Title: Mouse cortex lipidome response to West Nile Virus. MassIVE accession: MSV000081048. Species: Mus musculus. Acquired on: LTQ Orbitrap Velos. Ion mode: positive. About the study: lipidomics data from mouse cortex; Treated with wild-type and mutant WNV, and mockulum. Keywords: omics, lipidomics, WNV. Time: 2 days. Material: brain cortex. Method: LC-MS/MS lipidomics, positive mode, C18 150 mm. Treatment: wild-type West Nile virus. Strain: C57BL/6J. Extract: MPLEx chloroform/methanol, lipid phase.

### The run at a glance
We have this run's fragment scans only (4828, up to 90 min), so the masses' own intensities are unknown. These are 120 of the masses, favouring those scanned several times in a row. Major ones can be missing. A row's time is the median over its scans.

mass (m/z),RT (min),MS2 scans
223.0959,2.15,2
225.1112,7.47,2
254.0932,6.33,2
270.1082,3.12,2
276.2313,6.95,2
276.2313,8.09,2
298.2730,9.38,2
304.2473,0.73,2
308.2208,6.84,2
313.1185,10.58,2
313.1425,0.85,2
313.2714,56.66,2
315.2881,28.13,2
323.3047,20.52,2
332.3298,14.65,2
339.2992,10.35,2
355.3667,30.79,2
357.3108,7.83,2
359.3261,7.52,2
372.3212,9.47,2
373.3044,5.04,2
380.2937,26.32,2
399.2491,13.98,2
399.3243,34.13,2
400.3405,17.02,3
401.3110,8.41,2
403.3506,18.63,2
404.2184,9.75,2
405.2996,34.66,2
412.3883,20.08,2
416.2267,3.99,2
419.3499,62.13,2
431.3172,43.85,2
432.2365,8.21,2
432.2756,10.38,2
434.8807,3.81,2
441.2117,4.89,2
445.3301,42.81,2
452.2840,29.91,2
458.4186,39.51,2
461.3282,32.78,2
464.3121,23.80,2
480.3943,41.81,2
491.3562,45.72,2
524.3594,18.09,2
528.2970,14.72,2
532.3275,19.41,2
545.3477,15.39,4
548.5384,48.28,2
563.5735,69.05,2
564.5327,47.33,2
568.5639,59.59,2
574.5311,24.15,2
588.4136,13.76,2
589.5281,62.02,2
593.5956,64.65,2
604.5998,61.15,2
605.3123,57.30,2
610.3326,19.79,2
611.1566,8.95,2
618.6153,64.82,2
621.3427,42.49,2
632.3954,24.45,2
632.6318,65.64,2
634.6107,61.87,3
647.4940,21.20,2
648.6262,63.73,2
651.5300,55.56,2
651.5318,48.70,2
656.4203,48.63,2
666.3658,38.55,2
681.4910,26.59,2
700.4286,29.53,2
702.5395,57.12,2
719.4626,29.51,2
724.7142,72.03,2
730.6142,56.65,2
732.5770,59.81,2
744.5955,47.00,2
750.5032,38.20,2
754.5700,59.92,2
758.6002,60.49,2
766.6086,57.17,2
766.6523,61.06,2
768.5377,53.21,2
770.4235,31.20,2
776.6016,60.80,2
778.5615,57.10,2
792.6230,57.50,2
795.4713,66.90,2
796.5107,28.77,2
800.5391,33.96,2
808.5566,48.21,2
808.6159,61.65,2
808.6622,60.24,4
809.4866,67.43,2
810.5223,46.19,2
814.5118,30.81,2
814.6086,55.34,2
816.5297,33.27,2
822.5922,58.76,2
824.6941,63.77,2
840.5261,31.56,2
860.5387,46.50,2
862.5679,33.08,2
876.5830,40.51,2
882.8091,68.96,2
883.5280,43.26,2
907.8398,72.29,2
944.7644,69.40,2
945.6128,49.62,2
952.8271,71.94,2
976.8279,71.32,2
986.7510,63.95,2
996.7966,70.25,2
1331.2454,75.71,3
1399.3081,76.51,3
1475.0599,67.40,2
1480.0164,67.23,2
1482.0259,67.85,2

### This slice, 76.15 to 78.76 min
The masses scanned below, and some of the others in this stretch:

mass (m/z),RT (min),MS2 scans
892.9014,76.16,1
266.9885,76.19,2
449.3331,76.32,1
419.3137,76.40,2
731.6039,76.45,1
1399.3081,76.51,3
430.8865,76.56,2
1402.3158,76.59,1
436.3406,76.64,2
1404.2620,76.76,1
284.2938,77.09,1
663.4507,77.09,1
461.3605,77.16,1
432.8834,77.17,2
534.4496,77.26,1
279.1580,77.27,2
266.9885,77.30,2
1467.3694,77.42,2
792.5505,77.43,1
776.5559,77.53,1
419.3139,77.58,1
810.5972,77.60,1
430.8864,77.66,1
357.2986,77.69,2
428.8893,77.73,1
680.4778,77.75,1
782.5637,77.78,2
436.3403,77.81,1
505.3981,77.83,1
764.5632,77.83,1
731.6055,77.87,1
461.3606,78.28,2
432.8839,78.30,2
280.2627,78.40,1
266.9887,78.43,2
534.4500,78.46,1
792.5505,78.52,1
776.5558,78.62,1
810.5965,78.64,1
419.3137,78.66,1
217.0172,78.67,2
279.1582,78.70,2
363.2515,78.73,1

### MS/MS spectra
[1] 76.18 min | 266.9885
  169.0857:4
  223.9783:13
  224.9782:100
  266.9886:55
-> Reads as inorganic or metal-containing ion. Confidence 0.80.

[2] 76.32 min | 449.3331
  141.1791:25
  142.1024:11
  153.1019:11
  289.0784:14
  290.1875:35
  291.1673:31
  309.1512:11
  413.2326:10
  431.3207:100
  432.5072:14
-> Low-mass fragments fit 153.1019 C8H13N2O+. Tentative formulas, best first: C21H45N4O6+, score 0.12. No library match.

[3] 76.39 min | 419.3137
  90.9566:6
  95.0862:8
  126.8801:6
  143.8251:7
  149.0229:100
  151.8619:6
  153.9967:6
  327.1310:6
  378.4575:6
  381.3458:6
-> Likely formula C26H42O4 ([M+H]+, ion C26H43O4+). Confidence 0.80. Likely class: Benzene and substituted derivatives.
Possible structures for C26H42O4 [M+H]+ (probability):
- Diisononyl phthalate, CC(C)CCCCCCOC(=O)c1ccccc1C(=O)OCCCCCCC(C)C, p=0.06
- Octyl decyl phthalate, CCCCCCCCCCOC(=O)c1ccccc1C(=O)OCCCCCCCC, p=0.05
- Dinonyl phthalate, CCCCCCCCCOC(=O)c1ccccc1C(=O)OCCCCCCCCC, p=0.03
- other, p=0.86

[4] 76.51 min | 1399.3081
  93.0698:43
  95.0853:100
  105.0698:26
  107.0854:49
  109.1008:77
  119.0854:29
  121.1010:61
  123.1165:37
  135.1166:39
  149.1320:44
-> Low-mass fragments fit 149.1320 C11H17+, 121.1010 C9H13+, 109.1008 C8H13+, 107.0854 C8H11+, 95.0853 C7H11+. Formula: undetermined. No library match.

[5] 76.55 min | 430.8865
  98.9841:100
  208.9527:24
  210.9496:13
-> Reads as inorganic or metal-containing ion. Confidence 0.80.

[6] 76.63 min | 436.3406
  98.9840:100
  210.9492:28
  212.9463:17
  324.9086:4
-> Tentative composition C26H46NO4+. This scan alone may not settle the call. Some main peaks are unassigned, so the spectrum may be mixed.

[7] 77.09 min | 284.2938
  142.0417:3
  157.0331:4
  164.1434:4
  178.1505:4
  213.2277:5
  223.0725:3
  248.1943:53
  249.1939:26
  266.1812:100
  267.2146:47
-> Tentative composition C18H38NO+.

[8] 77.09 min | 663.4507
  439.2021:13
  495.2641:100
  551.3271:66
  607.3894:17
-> Losses from the precursor: C4H8 to 607.3894. Likely Tris(2,4-di-tert-butylphenyl)phosphate, CC(C)(C)c1ccc(OP(=O)(Oc2ccc(C(C)(C)C)cc2C(C)(C)C)Oc2ccc(C(C)(C)C)cc2C(C)(C)C)c(C(C)(C)C)c1 (C42H63O4P, [M+H]+). Confidence 0.80. Likely class: Organic phosphoric acids and derivatives.
Possible structures for C42H63O4P [M+H]+ (probability):
- Tris(2,4-di-tert-butylphenyl)phosphate, CC(C)(C)c1ccc(OP(=O)(Oc2ccc(C(C)(C)C)cc2C(C)(C)C)Oc2ccc(C(C)(C)C)cc2C(C)(C)C)c(C(C)(C)C)c1, p=0.80
- tris(3,5-ditert-butylphenyl) phosphate, CC(C)(C)c1cc(OP(=O)(Oc2cc(C(C)(C)C)cc(C(C)(C)C)c2)Oc2cc(C(C)(C)C)cc(C(C)(C)C)c2)cc(C(C)(C)C)c1, p=0.04
- other, p=0.16

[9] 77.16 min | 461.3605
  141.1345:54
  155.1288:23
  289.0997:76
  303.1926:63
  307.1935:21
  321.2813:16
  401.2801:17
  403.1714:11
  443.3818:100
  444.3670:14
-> Tentative composition C29H49O4+. This scan alone may not settle the call. Some main peaks are unassigned, so the spectrum may be mixed.

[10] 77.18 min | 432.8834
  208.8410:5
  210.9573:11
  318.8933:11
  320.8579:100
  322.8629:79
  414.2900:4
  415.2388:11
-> Reads as inorganic or metal-containing ion. This scan alone may not settle the call. Confidence 0.78.

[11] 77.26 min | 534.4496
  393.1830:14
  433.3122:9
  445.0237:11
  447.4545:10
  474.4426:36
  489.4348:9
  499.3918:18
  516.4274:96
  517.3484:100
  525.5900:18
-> Tentative composition C33H60NO4+. This scan alone may not settle the call. Some main peaks are unassigned, so the spectrum may be mixed.

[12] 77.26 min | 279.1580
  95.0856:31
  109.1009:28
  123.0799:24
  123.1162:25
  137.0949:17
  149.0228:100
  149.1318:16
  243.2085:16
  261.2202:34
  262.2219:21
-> Likely formula C16H22O4 ([M+H]+, ion C16H23O4+). Confidence 0.93. Likely class: Benzene and substituted derivatives.

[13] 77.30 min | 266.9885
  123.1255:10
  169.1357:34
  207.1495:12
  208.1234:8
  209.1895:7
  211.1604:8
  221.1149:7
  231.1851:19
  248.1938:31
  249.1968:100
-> Reads as inorganic or metal-containing ion. This scan alone may not settle the call. Confidence 0.78.

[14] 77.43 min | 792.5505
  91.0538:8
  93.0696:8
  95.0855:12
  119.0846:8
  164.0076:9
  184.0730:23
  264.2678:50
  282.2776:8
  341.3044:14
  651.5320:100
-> Losses from the precursor: C2H8NO4P to 651.5320. Composition C45H79NO8P+; not identified further.

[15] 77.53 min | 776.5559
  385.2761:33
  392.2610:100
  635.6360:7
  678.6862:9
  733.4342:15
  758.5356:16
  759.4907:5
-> Composition C45H79NO7P+; not identified further. Confidence 0.98. Likely class: Glycerophospholipids. This scan alone may not settle the call.

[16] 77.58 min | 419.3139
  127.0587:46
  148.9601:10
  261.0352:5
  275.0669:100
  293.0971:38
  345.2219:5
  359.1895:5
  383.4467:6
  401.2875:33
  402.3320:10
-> Tentative composition C26H43O4+. This scan alone may not settle the call. Some main peaks are unassigned, so the spectrum may be mixed.

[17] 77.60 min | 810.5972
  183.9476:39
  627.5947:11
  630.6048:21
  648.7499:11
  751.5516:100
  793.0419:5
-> Probably PC 38:4, C46H84NO8P, as [M+H]+. Confidence 0.72.

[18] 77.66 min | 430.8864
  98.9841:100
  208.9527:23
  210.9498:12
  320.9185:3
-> Reads as inorganic or metal-containing ion. Confidence 0.80.

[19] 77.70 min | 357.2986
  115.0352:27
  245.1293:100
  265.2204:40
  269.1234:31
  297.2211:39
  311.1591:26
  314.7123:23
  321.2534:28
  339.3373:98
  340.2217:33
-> Tentative composition C21H41O4+. This scan alone may not settle the call. Some main peaks are unassigned, so the spectrum may be mixed.

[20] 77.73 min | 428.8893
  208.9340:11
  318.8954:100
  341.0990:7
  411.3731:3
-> Composition C9H16Cl6O4P+; not identified further. This scan alone may not settle the call. Some main peaks are unassigned, so the spectrum may be mixed.

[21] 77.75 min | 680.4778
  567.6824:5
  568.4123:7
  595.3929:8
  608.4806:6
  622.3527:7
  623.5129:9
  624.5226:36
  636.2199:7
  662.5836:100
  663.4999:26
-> Tentative composition C42H67NO4P+. This ion alone may not settle the call. Some main peaks are unassigned, so the spectrum may be mixed.

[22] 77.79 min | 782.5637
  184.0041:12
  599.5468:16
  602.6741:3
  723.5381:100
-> Composition C42H82NNaO8P+; not identified further. This scan alone may not settle the call.

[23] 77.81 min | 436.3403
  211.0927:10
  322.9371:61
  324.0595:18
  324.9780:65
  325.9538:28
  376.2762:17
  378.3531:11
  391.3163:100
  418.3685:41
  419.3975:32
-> Tentative composition C26H46NO4+. This scan alone may not settle the call. Some main peaks are unassigned, so the spectrum may be mixed.

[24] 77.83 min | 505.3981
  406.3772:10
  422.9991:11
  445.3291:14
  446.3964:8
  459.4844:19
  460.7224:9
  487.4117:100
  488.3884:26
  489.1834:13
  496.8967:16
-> Tentative composition C30H53N2O4+. This scan alone may not settle the call. Some main peaks are unassigned, so the spectrum may be mixed.

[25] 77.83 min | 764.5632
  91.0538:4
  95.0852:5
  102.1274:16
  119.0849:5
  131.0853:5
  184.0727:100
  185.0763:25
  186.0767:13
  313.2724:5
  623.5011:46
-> Low-mass fragments fit 131.0853 C10H11+, 102.1274 C6H16N+, 95.0852 C7H11+. Formula: undetermined. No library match.

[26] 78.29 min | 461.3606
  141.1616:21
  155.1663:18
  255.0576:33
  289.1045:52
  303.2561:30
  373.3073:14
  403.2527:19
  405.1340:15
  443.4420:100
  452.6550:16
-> Tentative composition C29H49O4+. This scan alone may not settle the call.

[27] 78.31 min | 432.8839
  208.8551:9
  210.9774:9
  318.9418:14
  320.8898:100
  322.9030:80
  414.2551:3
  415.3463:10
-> Reads as inorganic or metal-containing ion. Confidence 0.80.

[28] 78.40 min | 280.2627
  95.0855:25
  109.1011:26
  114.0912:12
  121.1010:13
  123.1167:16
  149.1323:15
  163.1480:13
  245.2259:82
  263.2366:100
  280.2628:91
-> Losses from the precursor: NH3 to 263.2366, H2O + NH3 to 245.2259. Probably FA 18:2 amide, C18H33NO, as [M+H]+. Confidence 0.77.

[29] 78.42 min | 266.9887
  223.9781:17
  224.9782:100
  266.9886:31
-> Reads as inorganic or metal-containing ion. Confidence 0.80.

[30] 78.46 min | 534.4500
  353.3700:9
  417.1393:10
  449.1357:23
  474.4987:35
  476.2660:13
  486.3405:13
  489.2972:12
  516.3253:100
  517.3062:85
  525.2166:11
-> Tentative composition C33H60NO4+. This scan alone may not settle the call. Some main peaks are unassigned, so the spectrum may be mixed.

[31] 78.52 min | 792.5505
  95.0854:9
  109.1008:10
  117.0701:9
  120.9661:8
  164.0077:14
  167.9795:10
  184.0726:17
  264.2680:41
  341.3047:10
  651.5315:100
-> Losses from the precursor: C2H8NO4P to 651.5315. Composition C45H79NO8P+; not identified further.

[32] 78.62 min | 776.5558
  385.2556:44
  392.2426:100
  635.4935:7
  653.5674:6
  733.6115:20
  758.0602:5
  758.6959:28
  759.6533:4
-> Tentative composition C45H79NO7P+.

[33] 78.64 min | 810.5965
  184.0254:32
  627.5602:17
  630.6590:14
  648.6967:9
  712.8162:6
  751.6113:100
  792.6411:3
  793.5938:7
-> Tentative composition C46H85NO8P+.

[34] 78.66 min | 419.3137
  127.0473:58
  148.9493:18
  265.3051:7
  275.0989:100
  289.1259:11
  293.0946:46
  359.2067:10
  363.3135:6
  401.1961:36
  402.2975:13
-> Tentative composition C26H43O4+. This scan alone may not settle the call. Some main peaks are unassigned, so the spectrum may be mixed.

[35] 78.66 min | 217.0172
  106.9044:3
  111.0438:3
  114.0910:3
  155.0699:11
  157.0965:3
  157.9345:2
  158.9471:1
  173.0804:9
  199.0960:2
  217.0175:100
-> Low-mass fragments fit 111.0438 C6H7O2+. Formula: undetermined. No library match.

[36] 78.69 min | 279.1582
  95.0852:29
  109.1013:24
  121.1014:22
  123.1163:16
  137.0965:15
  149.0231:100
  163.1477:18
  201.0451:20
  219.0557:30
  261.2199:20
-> Likely formula C16H22O4 ([M+H]+, ion C16H23O4+). Confidence 0.96. Likely class: Benzene and substituted derivatives.

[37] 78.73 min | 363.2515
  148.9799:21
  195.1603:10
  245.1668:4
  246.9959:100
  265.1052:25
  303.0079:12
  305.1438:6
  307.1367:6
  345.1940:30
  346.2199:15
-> Composition C22H35O4+; not identified further. This scan alone may not settle the call. Some main peaks are unassigned, so the spectrum may be mixed.

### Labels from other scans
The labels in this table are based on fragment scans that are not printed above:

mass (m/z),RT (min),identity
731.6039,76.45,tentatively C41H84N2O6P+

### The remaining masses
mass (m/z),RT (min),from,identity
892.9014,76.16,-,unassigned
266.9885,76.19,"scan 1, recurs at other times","probably an inorganic or metal-containing ion (perhaps background, or a peak's tail)"
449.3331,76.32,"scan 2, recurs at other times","unassigned (perhaps background, or a peak's tail)"
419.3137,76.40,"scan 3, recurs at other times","probably C26H42O4 [M+H]+ (perhaps background, or a peak's tail)"
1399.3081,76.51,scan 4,unassigned
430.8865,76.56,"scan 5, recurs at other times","probably an inorganic or metal-containing ion (perhaps background, or a peak's tail)"
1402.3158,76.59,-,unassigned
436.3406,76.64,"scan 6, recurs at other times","tentatively C26H46NO4+ (the spectrum may be mixed) (perhaps background, or a peak's tail)"
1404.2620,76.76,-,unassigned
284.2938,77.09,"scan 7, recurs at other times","tentatively C18H38NO+ (perhaps background, or a peak's tail)"
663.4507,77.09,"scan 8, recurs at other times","likely Tris(2,4-di-tert-butylphenyl)phosphate, C42H63O4P [M+H]+, usually a lab contaminant (perhaps background, or a peak's tail)"
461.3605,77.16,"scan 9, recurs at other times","tentatively C29H49O4+ (the spectrum may be mixed) (perhaps background, or a peak's tail)"
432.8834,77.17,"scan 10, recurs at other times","probably an inorganic or metal-containing ion (perhaps background, or a peak's tail)"
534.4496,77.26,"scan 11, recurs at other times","tentatively C33H60NO4+ (the spectrum may be mixed) (perhaps background, or a peak's tail)"
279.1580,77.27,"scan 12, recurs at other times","probably C16H22O4 [M+H]+ (perhaps background, or a peak's tail)"
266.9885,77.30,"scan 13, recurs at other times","probably an inorganic or metal-containing ion (perhaps background, or a peak's tail)"
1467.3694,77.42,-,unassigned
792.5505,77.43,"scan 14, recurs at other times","probably C45H79NO8P+ (perhaps background, or a peak's tail)"
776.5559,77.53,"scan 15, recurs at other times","probably C45H79NO7P+ (perhaps background, or a peak's tail)"
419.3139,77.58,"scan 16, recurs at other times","tentatively C26H43O4+ (the spectrum may be mixed) (perhaps background, or a peak's tail)"
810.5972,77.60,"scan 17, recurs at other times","likely PC 38:4, C46H84NO8P [M+H]+ (perhaps background, or a peak's tail)"
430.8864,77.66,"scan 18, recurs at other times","probably an inorganic or metal-containing ion (perhaps background, or a peak's tail)"
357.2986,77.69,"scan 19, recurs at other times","tentatively C21H41O4+ (the spectrum may be mixed) (perhaps background, or a peak's tail)"
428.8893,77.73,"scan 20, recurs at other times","probably C9H16Cl6O4P+ (the spectrum may be mixed) (perhaps background, or a peak's tail)"
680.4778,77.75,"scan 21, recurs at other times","tentatively C42H67NO4P+ (the spectrum may be mixed) (perhaps background, or a peak's tail)"
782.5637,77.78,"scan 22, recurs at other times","probably C42H82NNaO8P+ (perhaps background, or a peak's tail)"
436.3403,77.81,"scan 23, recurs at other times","tentatively C26H46NO4+ (the spectrum may be mixed) (perhaps background, or a peak's tail)"
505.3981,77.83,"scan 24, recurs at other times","tentatively C30H53N2O4+ (the spectrum may be mixed) (perhaps background, or a peak's tail)"
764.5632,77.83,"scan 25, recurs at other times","unassigned (perhaps background, or a peak's tail)"
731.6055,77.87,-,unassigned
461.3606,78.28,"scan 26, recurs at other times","tentatively C29H49O4+ (perhaps background, or a peak's tail)"
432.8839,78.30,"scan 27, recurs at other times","probably an inorganic or metal-containing ion (perhaps background, or a peak's tail)"
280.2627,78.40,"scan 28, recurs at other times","likely FA 18:2 amide, C18H33NO [M+H]+ (perhaps background, or a peak's tail)"
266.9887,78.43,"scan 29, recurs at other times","probably an inorganic or metal-containing ion (perhaps background, or a peak's tail)"
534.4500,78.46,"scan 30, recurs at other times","tentatively C33H60NO4+ (the spectrum may be mixed) (perhaps background, or a peak's tail)"
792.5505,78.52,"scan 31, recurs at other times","probably C45H79NO8P+ (perhaps background, or a peak's tail)"
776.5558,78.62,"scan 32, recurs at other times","tentatively C45H79NO7P+ (perhaps background, or a peak's tail)"
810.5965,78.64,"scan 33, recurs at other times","tentatively C46H85NO8P+ (perhaps background, or a peak's tail)"
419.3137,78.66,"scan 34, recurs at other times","tentatively C26H43O4+ (the spectrum may be mixed) (perhaps background, or a peak's tail)"
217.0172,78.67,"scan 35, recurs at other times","unassigned (perhaps background, or a peak's tail)"
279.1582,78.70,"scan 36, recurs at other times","probably C16H22O4 [M+H]+ (perhaps background, or a peak's tail)"
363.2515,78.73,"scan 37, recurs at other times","probably C22H35O4+ (the spectrum may be mixed) (perhaps background, or a peak's tail)"